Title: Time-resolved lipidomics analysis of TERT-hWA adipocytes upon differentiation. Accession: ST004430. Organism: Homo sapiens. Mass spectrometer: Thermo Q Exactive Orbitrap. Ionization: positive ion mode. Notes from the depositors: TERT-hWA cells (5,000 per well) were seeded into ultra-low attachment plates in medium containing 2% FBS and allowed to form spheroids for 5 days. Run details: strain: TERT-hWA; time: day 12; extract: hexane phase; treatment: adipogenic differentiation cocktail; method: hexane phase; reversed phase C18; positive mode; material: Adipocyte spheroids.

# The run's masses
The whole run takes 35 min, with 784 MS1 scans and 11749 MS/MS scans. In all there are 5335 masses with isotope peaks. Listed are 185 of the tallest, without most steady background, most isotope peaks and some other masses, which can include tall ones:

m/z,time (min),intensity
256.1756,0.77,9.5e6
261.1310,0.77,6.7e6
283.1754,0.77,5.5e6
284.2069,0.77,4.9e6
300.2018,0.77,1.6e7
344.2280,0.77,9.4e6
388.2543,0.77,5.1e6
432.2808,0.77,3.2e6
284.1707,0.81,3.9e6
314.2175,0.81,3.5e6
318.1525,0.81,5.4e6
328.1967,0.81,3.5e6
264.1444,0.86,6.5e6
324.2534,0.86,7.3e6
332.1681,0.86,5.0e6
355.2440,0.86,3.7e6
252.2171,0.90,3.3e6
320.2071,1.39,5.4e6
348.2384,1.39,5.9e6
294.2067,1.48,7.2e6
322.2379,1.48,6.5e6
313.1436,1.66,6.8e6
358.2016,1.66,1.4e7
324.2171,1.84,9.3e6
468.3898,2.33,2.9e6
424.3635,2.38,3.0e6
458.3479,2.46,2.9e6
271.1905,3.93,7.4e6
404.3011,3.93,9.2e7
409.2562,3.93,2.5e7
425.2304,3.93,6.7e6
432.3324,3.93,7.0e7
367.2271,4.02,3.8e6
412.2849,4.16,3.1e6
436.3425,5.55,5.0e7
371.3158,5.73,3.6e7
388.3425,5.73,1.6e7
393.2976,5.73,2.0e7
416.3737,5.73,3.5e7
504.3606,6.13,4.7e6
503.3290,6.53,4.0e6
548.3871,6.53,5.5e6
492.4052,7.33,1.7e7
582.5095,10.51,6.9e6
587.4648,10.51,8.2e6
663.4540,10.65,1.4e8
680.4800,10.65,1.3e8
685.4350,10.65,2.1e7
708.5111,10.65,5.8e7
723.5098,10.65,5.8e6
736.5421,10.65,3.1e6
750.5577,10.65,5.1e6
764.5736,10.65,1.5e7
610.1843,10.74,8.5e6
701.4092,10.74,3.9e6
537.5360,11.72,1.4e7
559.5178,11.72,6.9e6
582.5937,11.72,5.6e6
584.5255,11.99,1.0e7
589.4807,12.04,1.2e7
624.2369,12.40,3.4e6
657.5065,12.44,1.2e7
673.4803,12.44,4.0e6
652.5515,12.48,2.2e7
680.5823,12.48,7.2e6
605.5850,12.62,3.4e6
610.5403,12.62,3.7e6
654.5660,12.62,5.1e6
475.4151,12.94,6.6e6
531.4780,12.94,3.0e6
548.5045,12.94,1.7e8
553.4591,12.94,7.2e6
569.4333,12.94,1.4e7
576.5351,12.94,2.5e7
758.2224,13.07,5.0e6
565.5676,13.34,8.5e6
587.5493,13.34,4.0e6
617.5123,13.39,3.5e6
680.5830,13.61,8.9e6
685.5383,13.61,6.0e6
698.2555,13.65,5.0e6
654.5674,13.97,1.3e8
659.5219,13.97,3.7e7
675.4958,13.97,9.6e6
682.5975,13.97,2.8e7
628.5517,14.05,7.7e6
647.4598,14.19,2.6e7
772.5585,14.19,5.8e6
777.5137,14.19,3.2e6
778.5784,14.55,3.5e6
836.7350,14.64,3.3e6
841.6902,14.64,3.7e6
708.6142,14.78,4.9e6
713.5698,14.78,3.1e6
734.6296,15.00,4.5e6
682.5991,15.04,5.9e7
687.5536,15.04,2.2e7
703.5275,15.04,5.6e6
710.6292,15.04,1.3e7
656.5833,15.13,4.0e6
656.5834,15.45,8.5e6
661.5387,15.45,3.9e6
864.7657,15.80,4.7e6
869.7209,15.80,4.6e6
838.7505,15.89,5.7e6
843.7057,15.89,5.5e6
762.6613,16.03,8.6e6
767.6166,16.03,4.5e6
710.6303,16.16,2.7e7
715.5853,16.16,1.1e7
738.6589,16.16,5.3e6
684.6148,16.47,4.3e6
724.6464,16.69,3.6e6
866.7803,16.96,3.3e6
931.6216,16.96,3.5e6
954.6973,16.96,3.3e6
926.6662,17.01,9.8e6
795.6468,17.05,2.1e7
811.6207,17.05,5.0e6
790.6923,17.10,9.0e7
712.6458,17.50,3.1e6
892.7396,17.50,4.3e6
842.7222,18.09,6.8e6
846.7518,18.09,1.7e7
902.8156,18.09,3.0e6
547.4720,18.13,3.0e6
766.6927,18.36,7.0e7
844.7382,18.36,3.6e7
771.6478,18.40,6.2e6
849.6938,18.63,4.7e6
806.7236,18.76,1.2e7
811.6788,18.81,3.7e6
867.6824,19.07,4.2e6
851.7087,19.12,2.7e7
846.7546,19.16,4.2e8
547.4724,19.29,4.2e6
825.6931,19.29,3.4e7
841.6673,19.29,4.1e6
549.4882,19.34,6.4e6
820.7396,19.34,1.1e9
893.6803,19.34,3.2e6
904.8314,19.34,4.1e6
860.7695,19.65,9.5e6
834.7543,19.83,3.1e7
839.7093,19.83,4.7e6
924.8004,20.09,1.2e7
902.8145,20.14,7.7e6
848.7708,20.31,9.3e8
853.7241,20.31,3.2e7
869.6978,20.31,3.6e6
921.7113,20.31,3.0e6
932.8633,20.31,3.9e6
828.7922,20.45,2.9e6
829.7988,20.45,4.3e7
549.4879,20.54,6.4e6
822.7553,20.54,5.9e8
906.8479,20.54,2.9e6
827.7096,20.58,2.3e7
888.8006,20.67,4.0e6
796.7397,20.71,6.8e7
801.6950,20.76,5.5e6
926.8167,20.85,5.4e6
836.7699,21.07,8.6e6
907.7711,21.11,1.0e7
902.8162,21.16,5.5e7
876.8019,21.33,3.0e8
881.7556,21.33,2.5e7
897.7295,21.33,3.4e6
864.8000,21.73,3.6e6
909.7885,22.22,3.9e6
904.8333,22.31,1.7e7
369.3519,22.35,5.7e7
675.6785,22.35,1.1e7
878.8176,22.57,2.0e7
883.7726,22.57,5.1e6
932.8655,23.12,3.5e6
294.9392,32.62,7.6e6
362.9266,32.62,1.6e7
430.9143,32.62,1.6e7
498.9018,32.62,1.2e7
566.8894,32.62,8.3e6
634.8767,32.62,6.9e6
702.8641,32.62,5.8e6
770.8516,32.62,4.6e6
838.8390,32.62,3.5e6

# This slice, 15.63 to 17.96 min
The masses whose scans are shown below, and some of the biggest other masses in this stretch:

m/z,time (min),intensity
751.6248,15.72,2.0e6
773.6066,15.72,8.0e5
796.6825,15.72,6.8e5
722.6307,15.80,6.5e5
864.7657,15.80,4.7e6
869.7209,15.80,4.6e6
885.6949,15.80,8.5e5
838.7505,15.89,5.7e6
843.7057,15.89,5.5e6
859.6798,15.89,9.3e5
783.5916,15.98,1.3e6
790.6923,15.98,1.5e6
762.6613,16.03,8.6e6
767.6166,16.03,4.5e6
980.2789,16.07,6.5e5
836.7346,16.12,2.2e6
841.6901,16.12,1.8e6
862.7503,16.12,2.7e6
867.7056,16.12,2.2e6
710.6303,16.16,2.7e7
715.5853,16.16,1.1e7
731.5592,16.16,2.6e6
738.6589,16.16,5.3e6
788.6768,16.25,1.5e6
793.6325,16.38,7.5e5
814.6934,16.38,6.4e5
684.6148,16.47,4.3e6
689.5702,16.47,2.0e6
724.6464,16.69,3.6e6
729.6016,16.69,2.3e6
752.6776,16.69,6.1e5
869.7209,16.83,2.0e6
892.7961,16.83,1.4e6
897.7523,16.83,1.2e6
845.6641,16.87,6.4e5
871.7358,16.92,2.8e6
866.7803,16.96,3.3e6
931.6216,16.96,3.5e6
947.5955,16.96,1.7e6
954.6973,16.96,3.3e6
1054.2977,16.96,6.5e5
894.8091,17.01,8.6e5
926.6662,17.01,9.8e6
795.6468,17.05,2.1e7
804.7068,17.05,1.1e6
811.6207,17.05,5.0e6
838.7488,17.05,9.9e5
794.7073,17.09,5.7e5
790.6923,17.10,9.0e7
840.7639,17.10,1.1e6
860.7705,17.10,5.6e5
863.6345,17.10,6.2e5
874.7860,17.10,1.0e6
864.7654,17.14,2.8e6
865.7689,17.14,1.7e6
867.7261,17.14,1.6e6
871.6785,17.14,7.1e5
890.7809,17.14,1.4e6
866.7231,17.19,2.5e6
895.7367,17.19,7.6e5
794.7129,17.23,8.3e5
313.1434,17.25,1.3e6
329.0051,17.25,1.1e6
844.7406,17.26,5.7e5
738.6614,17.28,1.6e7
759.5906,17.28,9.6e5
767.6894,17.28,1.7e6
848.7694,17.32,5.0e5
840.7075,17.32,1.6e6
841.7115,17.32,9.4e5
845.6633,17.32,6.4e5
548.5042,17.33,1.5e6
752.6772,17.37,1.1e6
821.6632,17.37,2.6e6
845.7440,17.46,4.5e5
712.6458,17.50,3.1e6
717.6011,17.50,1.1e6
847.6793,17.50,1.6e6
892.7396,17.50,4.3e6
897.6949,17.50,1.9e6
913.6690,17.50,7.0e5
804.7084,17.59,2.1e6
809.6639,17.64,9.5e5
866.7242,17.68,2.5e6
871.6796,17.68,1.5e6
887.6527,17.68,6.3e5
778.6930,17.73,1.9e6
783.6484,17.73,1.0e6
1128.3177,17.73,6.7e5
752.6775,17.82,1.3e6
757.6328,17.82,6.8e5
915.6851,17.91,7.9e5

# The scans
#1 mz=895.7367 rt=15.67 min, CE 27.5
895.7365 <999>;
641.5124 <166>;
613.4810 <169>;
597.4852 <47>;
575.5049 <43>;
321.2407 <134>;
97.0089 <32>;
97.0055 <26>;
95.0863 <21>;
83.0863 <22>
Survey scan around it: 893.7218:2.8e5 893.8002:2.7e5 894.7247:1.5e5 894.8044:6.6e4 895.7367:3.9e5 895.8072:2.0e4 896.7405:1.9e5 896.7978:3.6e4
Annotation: Ion formula probably C55H100NaO7+.
Peaks: 895.7365: precursor; 641.5124: C39H70NaO5+; 613.4810: C37H66NaO5+; 321.2407: C18H34NaO3+; 95.0863: C7H11+; 83.0863: C6H11+

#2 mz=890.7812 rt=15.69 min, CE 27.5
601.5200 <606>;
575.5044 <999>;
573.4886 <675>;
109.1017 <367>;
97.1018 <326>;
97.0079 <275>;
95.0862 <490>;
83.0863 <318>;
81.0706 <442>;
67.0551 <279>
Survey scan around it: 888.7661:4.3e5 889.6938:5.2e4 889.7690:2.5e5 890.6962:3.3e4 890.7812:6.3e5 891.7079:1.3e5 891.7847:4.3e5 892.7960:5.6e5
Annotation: C55H104NO7+; most likely C55H100O7 as [M+NH4]+. No structure assigned. Class: Glycerolipids.
Peaks: 601.5200: C39H69O4+; 575.5044: C37H67O4+; 573.4886: C37H65O4+; 109.1017: C8H13+; 97.1018: C7H13+; 95.0862: C7H11+; 83.0863: C6H11+; 81.0706: C6H9+; 67.0551: C5H7+

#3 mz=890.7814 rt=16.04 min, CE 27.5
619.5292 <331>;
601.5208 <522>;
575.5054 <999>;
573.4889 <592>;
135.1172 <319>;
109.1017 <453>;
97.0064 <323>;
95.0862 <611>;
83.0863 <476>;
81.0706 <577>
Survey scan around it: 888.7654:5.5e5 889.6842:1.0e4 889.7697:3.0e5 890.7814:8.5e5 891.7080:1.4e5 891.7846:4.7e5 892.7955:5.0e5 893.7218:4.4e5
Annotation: C55H104NO7+; most likely C55H100O7 as [M+NH4]+. No structure assigned. Class: Glycerolipids.
Peaks: 601.5208: C39H69O4+; 575.5054: C37H67O4+; 573.4889: C37H65O4+; 135.1172: C10H15+; 109.1017: C8H13+; 95.0862: C7H11+; 83.0863: C6H11+; 81.0706: C6H9+

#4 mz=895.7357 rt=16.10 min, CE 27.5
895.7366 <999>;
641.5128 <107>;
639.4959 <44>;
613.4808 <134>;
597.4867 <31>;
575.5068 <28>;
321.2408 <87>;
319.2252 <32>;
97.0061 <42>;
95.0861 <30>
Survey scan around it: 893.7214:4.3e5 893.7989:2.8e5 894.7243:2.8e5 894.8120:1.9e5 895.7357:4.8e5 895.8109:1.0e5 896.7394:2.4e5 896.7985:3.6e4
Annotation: This mass peaks at the same time as that of scan 2, and together they fit one molecule, C55H100O7, as [M+NH4]+ there and [M+Na]+ here. The ion is then C55H100NaO7+.
Peaks: 895.7366: precursor; 641.5128: C39H70NaO5+; 613.4808: C37H66NaO5+; 597.4867: C37H66NaO4+; 575.5068: C37H67O4+; 321.2408: C18H34NaO3+; 319.2252: C18H32NaO3+; 95.0861: C7H11+

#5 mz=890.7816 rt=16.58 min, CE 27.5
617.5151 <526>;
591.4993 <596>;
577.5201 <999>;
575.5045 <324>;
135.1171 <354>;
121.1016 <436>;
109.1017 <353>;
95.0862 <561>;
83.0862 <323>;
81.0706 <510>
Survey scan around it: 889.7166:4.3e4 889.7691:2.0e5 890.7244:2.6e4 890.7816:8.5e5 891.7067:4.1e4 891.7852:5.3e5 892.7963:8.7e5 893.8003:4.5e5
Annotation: Ion formula probably C55H104NO7+.
Peaks: 617.5151: C39H69O5+; 591.4993: C37H67O5+; 577.5201: C37H69O4+; 575.5045: C37H67O4+; 135.1171: C10H15+; 121.1016: C9H13+; 109.1017: C8H13+; 95.0862: C7H11+; 83.0862: C6H11+; 81.0706: C6H9+

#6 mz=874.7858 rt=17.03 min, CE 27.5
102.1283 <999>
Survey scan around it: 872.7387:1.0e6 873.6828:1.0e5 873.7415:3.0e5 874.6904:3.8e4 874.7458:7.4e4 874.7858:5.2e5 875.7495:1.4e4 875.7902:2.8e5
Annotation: Ion formula probably C55H104NO6+.

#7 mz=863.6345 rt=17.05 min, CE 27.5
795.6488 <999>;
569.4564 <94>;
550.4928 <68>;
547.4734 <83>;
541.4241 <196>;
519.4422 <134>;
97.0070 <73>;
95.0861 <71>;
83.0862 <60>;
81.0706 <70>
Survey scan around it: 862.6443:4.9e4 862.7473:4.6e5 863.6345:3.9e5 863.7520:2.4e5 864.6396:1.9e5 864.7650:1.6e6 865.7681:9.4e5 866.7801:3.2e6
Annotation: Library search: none. No confident formula. Low-mass fragments fit 95.0861 C7H11+, 83.0862 C6H11+, 81.0706 C6H9+.

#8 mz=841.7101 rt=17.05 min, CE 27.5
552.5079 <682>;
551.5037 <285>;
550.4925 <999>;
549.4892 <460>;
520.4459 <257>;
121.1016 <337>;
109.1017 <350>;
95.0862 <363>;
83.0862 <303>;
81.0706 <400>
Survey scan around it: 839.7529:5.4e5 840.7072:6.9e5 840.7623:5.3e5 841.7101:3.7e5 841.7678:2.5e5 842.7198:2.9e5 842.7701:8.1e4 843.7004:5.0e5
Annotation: The ion is C53H94NO6+. Class: Glycerolipids. What was isolated is the M+1 isotope of that ion.

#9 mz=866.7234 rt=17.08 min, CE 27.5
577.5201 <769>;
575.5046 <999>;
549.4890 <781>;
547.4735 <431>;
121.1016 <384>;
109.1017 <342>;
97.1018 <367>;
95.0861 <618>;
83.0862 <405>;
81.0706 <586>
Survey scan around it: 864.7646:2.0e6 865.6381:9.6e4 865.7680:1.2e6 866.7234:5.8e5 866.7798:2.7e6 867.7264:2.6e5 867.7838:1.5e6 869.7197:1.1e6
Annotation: C55H96NO6+; most likely C55H92O6 as [M+NH4]+. No structure assigned. Class: Glycerolipids.
Peaks: 577.5201: C37H69O4+; 575.5046: C37H67O4+; 549.4890: C35H65O4+; 547.4735: C35H63O4+; 121.1016: C9H13+; 109.1017: C8H13+; 97.1018: C7H13+; 95.0861: C7H11+; 83.0862: C6H11+; 81.0706: C6H9+

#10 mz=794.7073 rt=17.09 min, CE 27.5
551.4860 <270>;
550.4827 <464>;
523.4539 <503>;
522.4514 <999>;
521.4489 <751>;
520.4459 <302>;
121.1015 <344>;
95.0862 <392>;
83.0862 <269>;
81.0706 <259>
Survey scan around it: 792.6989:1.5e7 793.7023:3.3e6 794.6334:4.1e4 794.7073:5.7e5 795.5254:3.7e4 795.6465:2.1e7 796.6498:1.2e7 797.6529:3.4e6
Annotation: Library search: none. No confident formula. Low-mass fragments fit 121.1015 C9H13+, 95.0862 C7H11+, 83.0862 C6H11+, 81.0706 C6H9+.

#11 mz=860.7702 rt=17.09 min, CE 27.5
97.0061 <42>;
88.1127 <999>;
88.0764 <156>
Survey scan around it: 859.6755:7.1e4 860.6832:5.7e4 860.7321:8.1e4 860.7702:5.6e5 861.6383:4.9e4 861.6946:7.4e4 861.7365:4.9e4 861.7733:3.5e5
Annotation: Ion formula probably C54H102NO6+.

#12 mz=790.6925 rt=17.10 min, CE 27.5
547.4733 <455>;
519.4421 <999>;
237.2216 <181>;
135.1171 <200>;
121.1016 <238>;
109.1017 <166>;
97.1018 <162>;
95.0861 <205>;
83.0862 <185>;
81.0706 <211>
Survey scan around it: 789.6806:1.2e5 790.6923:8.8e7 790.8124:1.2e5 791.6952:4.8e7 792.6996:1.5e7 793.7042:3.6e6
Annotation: [M+NH4]+ of TG 46:3, C49H88O6 (rule-based lipid annotation). Only the total of carbons and double bonds is known.
Peaks: 547.4733: C35H63O4+; 519.4421: C33H59O4+; 237.2216: C16H29O+; 135.1171: C10H15+; 121.1016: C9H13+; 109.1017: C8H13+; 97.1018: C7H13+; 95.0861: C7H11+; 83.0862: C6H11+; 81.0706: C6H9+

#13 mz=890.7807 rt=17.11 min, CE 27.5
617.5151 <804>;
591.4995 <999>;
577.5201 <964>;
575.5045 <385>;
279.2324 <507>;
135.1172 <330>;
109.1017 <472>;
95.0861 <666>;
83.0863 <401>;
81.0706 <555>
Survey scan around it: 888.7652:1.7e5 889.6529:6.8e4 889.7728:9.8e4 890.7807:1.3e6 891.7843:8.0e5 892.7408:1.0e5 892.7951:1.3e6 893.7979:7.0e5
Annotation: Ion formula probably C55H104NO7+.
Peaks: 617.5151: C39H69O5+; 591.4995: C37H67O5+; 577.5201: C37H69O4+; 575.5045: C37H67O4+; 279.2324: C18H31O2+; 135.1172: C10H15+; 109.1017: C8H13+; 95.0861: C7H11+; 83.0863: C6H11+; 81.0706: C6H9+

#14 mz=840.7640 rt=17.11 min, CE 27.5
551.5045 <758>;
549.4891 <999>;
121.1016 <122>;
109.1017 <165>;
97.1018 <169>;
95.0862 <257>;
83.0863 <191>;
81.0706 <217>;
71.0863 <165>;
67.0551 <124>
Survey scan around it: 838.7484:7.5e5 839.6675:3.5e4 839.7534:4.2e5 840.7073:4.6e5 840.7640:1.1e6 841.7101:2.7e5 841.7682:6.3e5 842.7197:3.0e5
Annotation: The ion is C51H102NO7+. Class: Glycerolipids.
Peaks: 551.5045: C35H67O4+; 121.1016: C9H13+; 109.1017: C8H13+; 97.1018: C7H13+; 95.0862: C7H11+; 83.0863: C6H11+; 81.0706: C6H9+; 71.0863: C5H11+; 67.0551: C5H7+

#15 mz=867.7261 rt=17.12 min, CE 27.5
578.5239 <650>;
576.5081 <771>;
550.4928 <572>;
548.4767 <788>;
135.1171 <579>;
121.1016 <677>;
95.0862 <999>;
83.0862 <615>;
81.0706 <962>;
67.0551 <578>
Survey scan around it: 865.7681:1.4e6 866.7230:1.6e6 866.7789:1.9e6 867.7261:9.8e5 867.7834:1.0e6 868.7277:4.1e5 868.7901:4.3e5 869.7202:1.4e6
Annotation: Ion formula probably C55H96NO6+. The spectrum may be mixed.

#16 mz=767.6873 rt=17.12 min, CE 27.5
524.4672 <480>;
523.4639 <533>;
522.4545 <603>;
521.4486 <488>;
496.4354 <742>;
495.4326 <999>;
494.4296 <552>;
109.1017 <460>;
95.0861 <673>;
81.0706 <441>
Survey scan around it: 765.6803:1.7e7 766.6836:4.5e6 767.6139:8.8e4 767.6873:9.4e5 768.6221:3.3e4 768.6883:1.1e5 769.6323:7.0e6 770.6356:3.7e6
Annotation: The ion is C46H91N2O6+. This ion alone may not settle the call.
Peaks: 522.4545: C32H60NO4+; 109.1017: C8H13+; 95.0861: C7H11+; 81.0706: C6H9+

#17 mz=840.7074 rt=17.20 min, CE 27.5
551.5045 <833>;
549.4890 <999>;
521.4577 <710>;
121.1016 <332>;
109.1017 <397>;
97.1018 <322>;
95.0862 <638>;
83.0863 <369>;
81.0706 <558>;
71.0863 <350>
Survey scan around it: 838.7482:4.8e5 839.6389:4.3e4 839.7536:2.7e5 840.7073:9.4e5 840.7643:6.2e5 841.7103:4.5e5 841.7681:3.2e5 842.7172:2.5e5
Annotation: C53H94NO6+; most likely C53H90O6 as [M+NH4]+. No structure assigned. Class: Glycerolipids.
Peaks: 551.5045: C35H67O4+; 549.4890: C35H65O4+; 521.4577: C33H61O4+; 121.1016: C9H13+; 109.1017: C8H13+; 97.1018: C7H13+; 95.0862: C7H11+; 83.0863: C6H11+; 81.0706: C6H9+; 71.0863: C5H11+

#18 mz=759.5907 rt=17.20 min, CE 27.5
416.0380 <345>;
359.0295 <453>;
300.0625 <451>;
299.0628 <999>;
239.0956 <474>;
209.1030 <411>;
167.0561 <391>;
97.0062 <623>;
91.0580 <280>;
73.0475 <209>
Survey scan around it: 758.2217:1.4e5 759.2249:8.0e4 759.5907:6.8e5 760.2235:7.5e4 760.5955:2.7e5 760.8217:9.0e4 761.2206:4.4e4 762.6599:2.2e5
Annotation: Reads as siloxane background ion. A better scan would help confirm this.

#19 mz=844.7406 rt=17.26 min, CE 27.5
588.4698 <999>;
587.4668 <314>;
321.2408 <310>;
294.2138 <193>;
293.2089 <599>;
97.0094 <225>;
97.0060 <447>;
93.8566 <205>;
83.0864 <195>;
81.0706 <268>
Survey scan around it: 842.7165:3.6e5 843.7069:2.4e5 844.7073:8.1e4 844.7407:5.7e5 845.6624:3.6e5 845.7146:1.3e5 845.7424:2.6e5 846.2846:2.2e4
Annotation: Ion formula probably C53H98NO6+.

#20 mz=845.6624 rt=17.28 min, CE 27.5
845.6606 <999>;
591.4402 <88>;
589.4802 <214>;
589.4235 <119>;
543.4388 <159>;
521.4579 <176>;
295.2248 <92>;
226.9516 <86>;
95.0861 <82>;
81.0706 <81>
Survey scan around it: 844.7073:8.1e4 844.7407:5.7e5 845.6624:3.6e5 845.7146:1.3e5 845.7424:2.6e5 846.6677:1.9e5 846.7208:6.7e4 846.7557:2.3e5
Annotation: Appears at about the same time as scan 17, and the two masses fit one molecule, C53H90O6, as [M+NH4]+ there and [M+Na]+ here. Going by this scan only: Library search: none. No confident formula. Low-mass fragments fit 95.0861 C7H11+, 81.0706 C6H9+. The spectrum may be mixed.

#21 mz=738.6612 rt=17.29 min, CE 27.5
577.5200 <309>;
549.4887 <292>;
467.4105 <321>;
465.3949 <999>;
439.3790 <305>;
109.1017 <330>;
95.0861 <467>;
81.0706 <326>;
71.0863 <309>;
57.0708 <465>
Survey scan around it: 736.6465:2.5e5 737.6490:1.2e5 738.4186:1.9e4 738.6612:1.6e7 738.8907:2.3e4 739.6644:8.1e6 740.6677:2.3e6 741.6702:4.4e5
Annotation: [M+NH4]+ of TG 42:1, C45H84O6 (rule-based lipid annotation).
Peaks: 577.5200: C37H69O4+; 549.4887: C35H65O4+; 467.4105: C29H55O4+; 465.3949: C29H53O4+; 439.3790: C27H51O4+; 109.1017: C8H13+; 95.0861: C7H11+; 81.0706: C6H9+; 71.0863: C5H11+; 57.0708: C4H9+

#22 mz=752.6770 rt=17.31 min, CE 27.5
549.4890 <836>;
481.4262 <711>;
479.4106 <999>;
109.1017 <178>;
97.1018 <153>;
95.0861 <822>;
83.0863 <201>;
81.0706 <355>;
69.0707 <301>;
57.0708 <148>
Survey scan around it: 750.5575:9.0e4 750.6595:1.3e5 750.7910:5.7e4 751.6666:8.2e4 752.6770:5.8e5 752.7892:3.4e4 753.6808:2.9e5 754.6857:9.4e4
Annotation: Level 3: TG 43:1 | C46H86O6 | [M+NH4]+.
Peaks: 549.4890: C35H65O4+; 481.4262: C30H57O4+; 479.4106: C30H55O4+; 109.1017: C8H13+; 97.1018: C7H13+; 95.0861: C7H11+; 83.0863: C6H11+; 81.0706: C6H9+; 69.0707: C5H9+; 57.0708: C4H9+

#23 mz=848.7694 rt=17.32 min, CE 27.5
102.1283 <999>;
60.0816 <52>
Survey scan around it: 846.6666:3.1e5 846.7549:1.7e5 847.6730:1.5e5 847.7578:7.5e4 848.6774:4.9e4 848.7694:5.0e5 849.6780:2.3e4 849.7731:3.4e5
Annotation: The ion is C53H102NO6+. Class: Glycerolipids.

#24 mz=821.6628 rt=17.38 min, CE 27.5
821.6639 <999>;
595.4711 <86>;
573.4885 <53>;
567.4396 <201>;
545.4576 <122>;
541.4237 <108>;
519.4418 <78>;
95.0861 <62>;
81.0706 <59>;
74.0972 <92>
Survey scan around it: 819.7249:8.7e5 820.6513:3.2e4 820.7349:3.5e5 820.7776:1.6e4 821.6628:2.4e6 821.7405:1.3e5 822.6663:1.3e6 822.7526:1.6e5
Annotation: C51H90NaO6+; most likely C51H90O6 as [M+Na]+. No structure assigned. Class: Glycerolipids.
Peaks: 821.6639: precursor; 595.4711: C37H64NaO4+; 567.4396: C35H60NaO4+; 541.4237: C33H58NaO4+; 95.0861: C7H11+; 81.0706: C6H9+

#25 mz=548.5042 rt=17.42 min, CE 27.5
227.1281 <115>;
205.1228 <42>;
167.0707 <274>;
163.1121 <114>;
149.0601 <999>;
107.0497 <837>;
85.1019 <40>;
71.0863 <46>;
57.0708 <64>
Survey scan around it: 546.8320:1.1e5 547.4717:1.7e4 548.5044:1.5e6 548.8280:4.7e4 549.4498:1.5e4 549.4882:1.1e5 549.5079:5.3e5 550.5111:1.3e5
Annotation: Likely Irganox 1076, CCCCCCCCCCCCCCCCCCOC(=O)CCc1cc(C(C)(C)C)c(O)c(C(C)(C)C)c1 or a close isomer (C35H62O3, [M+NH4]+). Class: Fatty Acyls.
Peaks: 205.1228: C13H17O2+; 167.0707: C9H11O3+; 163.1121: C11H15O+; 149.0601: C9H9O2+; 107.0497: C7H7O+; 85.1019: C6H13+; 71.0863: C5H11+; 57.0708: C4H9+

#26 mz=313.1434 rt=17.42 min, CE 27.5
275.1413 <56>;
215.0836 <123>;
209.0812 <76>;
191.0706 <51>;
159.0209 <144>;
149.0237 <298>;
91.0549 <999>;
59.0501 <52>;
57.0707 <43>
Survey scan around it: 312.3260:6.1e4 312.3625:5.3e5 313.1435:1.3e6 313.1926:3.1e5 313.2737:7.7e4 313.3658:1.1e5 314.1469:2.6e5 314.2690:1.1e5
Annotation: Likely Benzyl butyl phthalate, CCCCOC(=O)c1ccccc1C(=O)OCc1ccccc1 or a close isomer (C19H20O4, [M+H]+). Class: Benzene and substituted derivatives.
Peaks: 209.0812: C11H13O4+; 191.0706: C11H11O3+; 149.0237: C8H5O3+; 91.0549: C7H7+; 59.0501: C3H7O+; 57.0707: C4H9+

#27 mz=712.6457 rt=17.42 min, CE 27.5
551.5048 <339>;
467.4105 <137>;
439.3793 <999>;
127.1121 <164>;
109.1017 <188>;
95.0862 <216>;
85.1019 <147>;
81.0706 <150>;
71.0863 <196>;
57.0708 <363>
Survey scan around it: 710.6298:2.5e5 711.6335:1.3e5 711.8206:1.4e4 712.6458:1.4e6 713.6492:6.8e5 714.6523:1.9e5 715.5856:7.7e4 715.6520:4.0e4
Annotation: triacylglycerol; TG 40:0; C43H82O6; [M+NH4]+.
Peaks: 551.5048: C35H67O4+; 467.4105: C29H55O4+; 439.3793: C27H51O4+; 127.1121: C8H15O+; 109.1017: C8H13+; 95.0862: C7H11+; 85.1019: C6H13+; 81.0706: C6H9+; 71.0863: C5H11+; 57.0708: C4H9+

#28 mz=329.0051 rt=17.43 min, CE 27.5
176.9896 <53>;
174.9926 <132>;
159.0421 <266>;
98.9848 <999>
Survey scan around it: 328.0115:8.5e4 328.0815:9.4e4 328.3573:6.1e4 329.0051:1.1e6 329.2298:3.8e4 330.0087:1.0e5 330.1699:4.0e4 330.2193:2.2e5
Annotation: Ion formula probably C9H19Cl3O4P+. What was isolated is the M+2 isotope of that ion.

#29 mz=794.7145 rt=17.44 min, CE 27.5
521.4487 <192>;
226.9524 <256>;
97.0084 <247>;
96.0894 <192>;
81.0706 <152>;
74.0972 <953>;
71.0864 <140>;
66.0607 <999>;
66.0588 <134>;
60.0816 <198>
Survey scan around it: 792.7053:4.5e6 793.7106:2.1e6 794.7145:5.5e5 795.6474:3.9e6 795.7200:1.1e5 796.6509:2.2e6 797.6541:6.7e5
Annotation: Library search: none. No confident formula. Low-mass fragments fit 81.0706 C6H9+, 74.0972 C4H12N+, 71.0864 C5H11+, 60.0816 C3H10N+.

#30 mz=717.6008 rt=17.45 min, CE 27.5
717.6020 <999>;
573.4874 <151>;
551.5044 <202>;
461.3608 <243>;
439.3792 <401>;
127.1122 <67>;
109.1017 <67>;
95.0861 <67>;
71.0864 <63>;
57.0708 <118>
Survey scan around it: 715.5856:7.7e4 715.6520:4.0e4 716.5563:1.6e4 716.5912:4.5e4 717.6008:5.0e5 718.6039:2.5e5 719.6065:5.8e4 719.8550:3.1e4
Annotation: Elutes with scan 27, and the two masses fit one molecule, C43H82O6, as [M+NH4]+ there and [M+Na]+ here. So this ion is probably C43H82NaO6+.
Peaks: 717.6020: precursor; 573.4874: C35H66NaO4+; 461.3608: C27H50NaO4+; 127.1122: C8H15O+; 109.1017: C8H13+; 95.0861: C7H11+; 71.0864: C5H11+; 57.0708: C4H9+

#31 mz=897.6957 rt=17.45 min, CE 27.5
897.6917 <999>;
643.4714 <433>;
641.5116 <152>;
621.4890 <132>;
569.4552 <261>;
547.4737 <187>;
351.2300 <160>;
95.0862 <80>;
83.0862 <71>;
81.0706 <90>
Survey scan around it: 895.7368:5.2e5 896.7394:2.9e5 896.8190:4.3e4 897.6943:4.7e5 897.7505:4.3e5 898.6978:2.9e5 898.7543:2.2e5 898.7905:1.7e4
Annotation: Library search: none. No confident formula. Low-mass fragments fit 95.0862 C7H11+, 83.0862 C6H11+, 81.0706 C6H9+.

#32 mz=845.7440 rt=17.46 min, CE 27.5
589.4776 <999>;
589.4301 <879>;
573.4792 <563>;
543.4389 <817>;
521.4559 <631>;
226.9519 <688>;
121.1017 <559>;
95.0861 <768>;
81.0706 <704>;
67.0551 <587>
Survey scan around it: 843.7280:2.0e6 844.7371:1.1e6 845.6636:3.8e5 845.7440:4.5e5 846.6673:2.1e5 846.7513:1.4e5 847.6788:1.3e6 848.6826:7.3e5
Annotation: Ion formula probably C53H98NO6+. What was isolated is the M+1 isotope of that ion.

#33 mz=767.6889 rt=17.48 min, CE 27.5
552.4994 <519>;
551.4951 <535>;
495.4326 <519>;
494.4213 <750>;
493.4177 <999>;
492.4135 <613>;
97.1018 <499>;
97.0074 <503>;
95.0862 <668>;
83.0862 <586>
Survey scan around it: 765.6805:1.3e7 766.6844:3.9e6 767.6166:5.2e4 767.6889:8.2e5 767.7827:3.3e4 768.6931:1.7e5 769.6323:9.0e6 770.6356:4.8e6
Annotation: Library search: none. No confident formula. Low-mass fragments fit 97.1018 C7H13+, 95.0862 C7H11+, 83.0862 C6H11+.

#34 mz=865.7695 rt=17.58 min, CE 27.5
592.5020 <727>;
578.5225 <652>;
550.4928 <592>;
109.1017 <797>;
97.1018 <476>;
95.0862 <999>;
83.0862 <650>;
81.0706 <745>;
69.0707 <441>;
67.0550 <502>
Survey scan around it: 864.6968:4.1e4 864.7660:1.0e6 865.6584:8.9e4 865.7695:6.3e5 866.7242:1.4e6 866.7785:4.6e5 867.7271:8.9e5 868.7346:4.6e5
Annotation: Ion formula probably C53H102NO7+.

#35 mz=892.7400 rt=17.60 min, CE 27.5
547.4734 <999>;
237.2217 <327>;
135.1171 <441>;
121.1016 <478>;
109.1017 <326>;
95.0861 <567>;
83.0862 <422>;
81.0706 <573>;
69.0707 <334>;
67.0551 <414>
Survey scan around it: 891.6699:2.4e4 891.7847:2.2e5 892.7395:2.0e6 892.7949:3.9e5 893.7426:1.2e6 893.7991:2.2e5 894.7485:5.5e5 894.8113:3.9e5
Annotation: [M+NH4]+ of TG 54:8, C57H94O6 (rule-based lipid annotation).
Peaks: 547.4734: C35H63O4+; 237.2217: C16H29O+; 135.1171: C10H15+; 121.1016: C9H13+; 109.1017: C8H13+; 95.0861: C7H11+; 83.0862: C6H11+; 81.0706: C6H9+; 69.0707: C5H9+; 67.0551: C5H7+

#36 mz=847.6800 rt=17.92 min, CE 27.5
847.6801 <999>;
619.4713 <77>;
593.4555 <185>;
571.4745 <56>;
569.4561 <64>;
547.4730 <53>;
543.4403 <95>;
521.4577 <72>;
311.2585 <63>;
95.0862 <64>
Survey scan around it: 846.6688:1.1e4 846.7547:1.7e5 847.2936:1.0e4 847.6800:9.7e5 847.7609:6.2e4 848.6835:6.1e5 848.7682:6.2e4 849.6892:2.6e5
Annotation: Ion formula probably C53H92NaO6+.
Peaks: 847.6801: precursor; 619.4713: C39H64NaO4+; 593.4555: C37H62NaO4+; 569.4561: C35H62NaO4+; 543.4403: C33H60NaO4+; 311.2585: C19H35O3+; 95.0862: C7H11+

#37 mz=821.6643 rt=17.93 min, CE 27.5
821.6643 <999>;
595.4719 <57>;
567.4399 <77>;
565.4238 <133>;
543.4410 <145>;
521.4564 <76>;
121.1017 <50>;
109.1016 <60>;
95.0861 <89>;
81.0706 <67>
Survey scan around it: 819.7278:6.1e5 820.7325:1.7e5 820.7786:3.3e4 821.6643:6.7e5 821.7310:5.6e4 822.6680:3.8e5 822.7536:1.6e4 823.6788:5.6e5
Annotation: Ion formula probably C51H90NaO6+.
Peaks: 821.6643: precursor; 595.4719: C37H64NaO4+; 567.4399: C35H60NaO4+; 565.4238: C35H58NaO4+; 521.4564: C31H62NaO4+; 121.1017: C9H13+; 109.1016: C8H13+; 95.0861: C7H11+; 81.0706: C6H9+

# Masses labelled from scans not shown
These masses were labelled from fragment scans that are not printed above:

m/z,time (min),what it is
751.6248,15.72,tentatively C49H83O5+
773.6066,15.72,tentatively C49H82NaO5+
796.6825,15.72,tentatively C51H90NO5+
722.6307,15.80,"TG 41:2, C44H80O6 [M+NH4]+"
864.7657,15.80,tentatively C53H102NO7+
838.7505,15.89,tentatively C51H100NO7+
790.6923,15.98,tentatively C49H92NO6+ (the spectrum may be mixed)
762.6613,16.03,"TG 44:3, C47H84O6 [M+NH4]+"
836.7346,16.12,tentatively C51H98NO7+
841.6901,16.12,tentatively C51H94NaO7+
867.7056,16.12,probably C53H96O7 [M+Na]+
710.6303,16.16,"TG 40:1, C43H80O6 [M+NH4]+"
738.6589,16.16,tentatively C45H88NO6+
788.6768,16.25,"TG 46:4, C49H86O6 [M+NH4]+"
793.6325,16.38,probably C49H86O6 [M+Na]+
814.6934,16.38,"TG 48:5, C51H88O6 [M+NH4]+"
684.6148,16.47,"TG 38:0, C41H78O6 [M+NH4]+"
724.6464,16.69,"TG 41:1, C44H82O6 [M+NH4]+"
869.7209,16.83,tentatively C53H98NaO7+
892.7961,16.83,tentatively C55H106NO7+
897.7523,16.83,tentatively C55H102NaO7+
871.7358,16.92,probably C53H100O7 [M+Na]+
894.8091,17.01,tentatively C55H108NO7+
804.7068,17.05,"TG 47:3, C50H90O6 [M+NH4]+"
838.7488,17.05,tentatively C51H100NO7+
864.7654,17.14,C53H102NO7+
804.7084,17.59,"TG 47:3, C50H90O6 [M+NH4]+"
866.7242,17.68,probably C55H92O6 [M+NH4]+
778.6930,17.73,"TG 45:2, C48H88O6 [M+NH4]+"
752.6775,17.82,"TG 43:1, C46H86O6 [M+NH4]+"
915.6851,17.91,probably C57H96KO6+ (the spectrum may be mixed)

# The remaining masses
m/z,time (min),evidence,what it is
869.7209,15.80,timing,probably [M+Na]+ of the molecule that gives 864.7657 (tentatively C53H98O7)
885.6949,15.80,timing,probably [M+K]+ of the molecule that gives 864.7657 (tentatively C53H98O7)
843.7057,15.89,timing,probably [M+Na]+ of the molecule that gives 838.7505 (tentatively C51H96O7)
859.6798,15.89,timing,probably [M+K]+ of the molecule that gives 838.7505 (tentatively C51H96O7)
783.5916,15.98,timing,probably [M+K]+ of the molecule that gives 762.6613 (TG 44:3)
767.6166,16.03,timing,probably [M+Na]+ of the molecule that gives 762.6613 (TG 44:3)
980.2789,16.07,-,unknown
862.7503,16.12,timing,probably [M+NH4]+ of the molecule that gives 867.7056 (C53H96O7)
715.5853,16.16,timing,probably [M+Na]+ of the molecule that gives 710.6303 (TG 40:1)
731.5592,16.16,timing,probably [M+K]+ of the molecule that gives 710.6303 (TG 40:1)
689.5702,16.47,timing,probably [M+Na]+ of the molecule that gives 684.6148 (TG 38:0)
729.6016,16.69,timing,probably [M+Na]+ of the molecule that gives 724.6464 (TG 41:1)
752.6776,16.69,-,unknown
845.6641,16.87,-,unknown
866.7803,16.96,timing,probably [M+NH4]+ of the molecule that gives 871.7358 (C53H100O7)
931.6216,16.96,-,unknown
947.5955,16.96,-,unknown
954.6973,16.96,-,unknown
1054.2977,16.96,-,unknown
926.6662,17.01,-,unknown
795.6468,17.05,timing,probably [M+Na]+ of the molecule that gives 790.6923 (TG 46:3)
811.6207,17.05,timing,probably [M+K]+ of the molecule that gives 790.6923 (TG 46:3)
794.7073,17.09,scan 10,unknown
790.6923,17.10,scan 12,"TG 46:3, C49H88O6 [M+NH4]+"
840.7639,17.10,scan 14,C51H102NO7+
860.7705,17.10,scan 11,tentatively C54H102NO6+
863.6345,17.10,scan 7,unknown
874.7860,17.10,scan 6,tentatively C55H104NO6+
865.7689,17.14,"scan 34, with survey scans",probably an isotope peak of 864.7654
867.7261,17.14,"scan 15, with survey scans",probably an isotope peak of 866.7231
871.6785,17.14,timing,probably [M+Na]+ of the molecule that gives 866.7231 (C55H92O6)
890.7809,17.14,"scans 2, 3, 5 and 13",probably C55H100O7 [M+NH4]+
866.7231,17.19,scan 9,probably C55H92O6 [M+NH4]+
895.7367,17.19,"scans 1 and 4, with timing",probably [M+Na]+ of the molecule that gives 890.7809 (C55H100O7)
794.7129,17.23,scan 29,unknown
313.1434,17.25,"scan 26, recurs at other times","likely Benzyl butyl phthalate or an isomer, C19H20O4 [M+H]+, usually a lab contaminant (perhaps background, or a peak's tail)"
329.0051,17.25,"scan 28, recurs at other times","perhaps an isotope peak of C9H19Cl3O4P+ (perhaps background, or a peak's tail)"
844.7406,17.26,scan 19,tentatively C53H98NO6+
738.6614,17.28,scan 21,"TG 42:1, C45H84O6 [M+NH4]+"
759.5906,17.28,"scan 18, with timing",probably [M+K]+ of the molecule that gives 738.6614 (TG 42:1)
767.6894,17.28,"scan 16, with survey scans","probably an isotope peak of 764.6769, and not the ion that its scan alone suggests"
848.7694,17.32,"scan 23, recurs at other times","C53H102NO6+ (perhaps background, or a peak's tail)"
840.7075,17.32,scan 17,probably C53H90O6 [M+NH4]+
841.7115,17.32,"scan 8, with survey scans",probably an isotope peak of 840.7075
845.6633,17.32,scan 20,unknown
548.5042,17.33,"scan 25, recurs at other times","likely Irganox 1076 or an isomer, C35H62O3 [M+NH4]+, usually a lab contaminant (perhaps background, or a peak's tail)"
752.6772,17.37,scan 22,"TG 43:1, C46H86O6 [M+NH4]+"
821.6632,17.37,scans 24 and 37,probably C51H90O6 [M+Na]+
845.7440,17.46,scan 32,perhaps an isotope peak of C53H98NO6+
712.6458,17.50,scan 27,"TG 40:0, C43H82O6 [M+NH4]+"
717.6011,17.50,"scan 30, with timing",probably [M+Na]+ of the molecule that gives 712.6458 (TG 40:0)
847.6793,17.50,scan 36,tentatively C53H92NaO6+
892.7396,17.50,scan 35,"TG 54:8, C57H94O6 [M+NH4]+"
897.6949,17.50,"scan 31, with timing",probably [M+Na]+ of the molecule that gives 892.7396 (TG 54:8)
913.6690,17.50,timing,probably [M+K]+ of the molecule that gives 892.7396 (TG 54:8)
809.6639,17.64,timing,probably [M+Na]+ of the molecule that gives 804.7084 (TG 47:3)
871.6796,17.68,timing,probably [M+Na]+ of the molecule that gives 866.7242 (C55H92O6)
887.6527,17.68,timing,probably [M+K]+ of the molecule that gives 866.7242 (C55H92O6)
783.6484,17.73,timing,probably [M+Na]+ of the molecule that gives 778.6930 (TG 45:2)
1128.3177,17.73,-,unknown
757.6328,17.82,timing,probably [M+Na]+ of the molecule that gives 752.6775 (TG 43:1)

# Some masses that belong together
- At 15.80 min, 3 masses probably come from one molecule, C53H98O7: 864.7657 [M+NH4]+, 869.7209 [M+Na]+ and 885.6949 [M+K]+.
- At 15.89 min, 3 masses probably come from one molecule, C51H96O7: 838.7505 [M+NH4]+, 843.7057 [M+Na]+ and 859.6798 [M+K]+.
- At 16.03 min, 3 masses probably come from one molecule, TG 44:3 (C47H84O6): 762.6613 [M+NH4]+, 767.6166 [M+Na]+ and 783.5916 [M+K]+.
- At 16.12 min, 2 masses probably come from one molecule, C53H96O7: 867.7056 [M+Na]+ and 862.7503 [M+NH4]+.
- At 16.16 min, 3 masses probably come from one molecule, TG 40:1 (C43H80O6): 710.6303 [M+NH4]+, 715.5853 [M+Na]+ and 731.5592 [M+K]+.
- At 16.47 min, 2 masses probably come from one molecule, TG 38:0 (C41H78O6): 684.6148 [M+NH4]+ and 689.5702 [M+Na]+.
- At 16.69 min, 2 masses probably come from one molecule, TG 41:1 (C44H82O6): 724.6464 [M+NH4]+ and 729.6016 [M+Na]+.
- At 16.92 min, 2 masses probably come from one molecule, C53H100O7: 871.7358 [M+Na]+ and 866.7803 [M+NH4]+.
- At 17.10 min, 3 masses probably come from one molecule, TG 46:3 (C49H88O6): 790.6923 [M+NH4]+, 795.6468 [M+Na]+ and 811.6207 [M+K]+.
- At 17.14 min, 2 masses probably come from one molecule, C55H100O7: 890.7809 [M+NH4]+ and 895.7367 [M+Na]+.
- At 17.19 min, 2 masses probably come from one molecule, C55H92O6: 866.7231 [M+NH4]+ and 871.6785 [M+Na]+.
- At 17.28 min, 2 masses probably come from one molecule, TG 42:1 (C45H84O6): 738.6614 [M+NH4]+ and 759.5906 [M+K]+.
- At 17.50 min, 3 masses probably come from one molecule, TG 54:8 (C57H94O6): 892.7396 [M+NH4]+, 897.6949 [M+Na]+ and 913.6690 [M+K]+.
- At 17.50 min, 2 masses probably come from one molecule, TG 40:0 (C43H82O6): 712.6458 [M+NH4]+ and 717.6011 [M+Na]+.
- At 17.59 min, 2 masses probably come from one molecule, TG 47:3 (C50H90O6): 804.7084 [M+NH4]+ and 809.6639 [M+Na]+.
- At 17.68 min, 3 masses probably come from one molecule, C55H92O6: 866.7242 [M+NH4]+, 871.6796 [M+Na]+ and 887.6527 [M+K]+.
- At 17.73 min, 2 masses probably come from one molecule, TG 45:2 (C48H88O6): 778.6930 [M+NH4]+ and 783.6484 [M+Na]+.
- At 17.82 min, 2 masses probably come from one molecule, TG 43:1 (C46H86O6): 752.6775 [M+NH4]+ and 757.6328 [M+Na]+.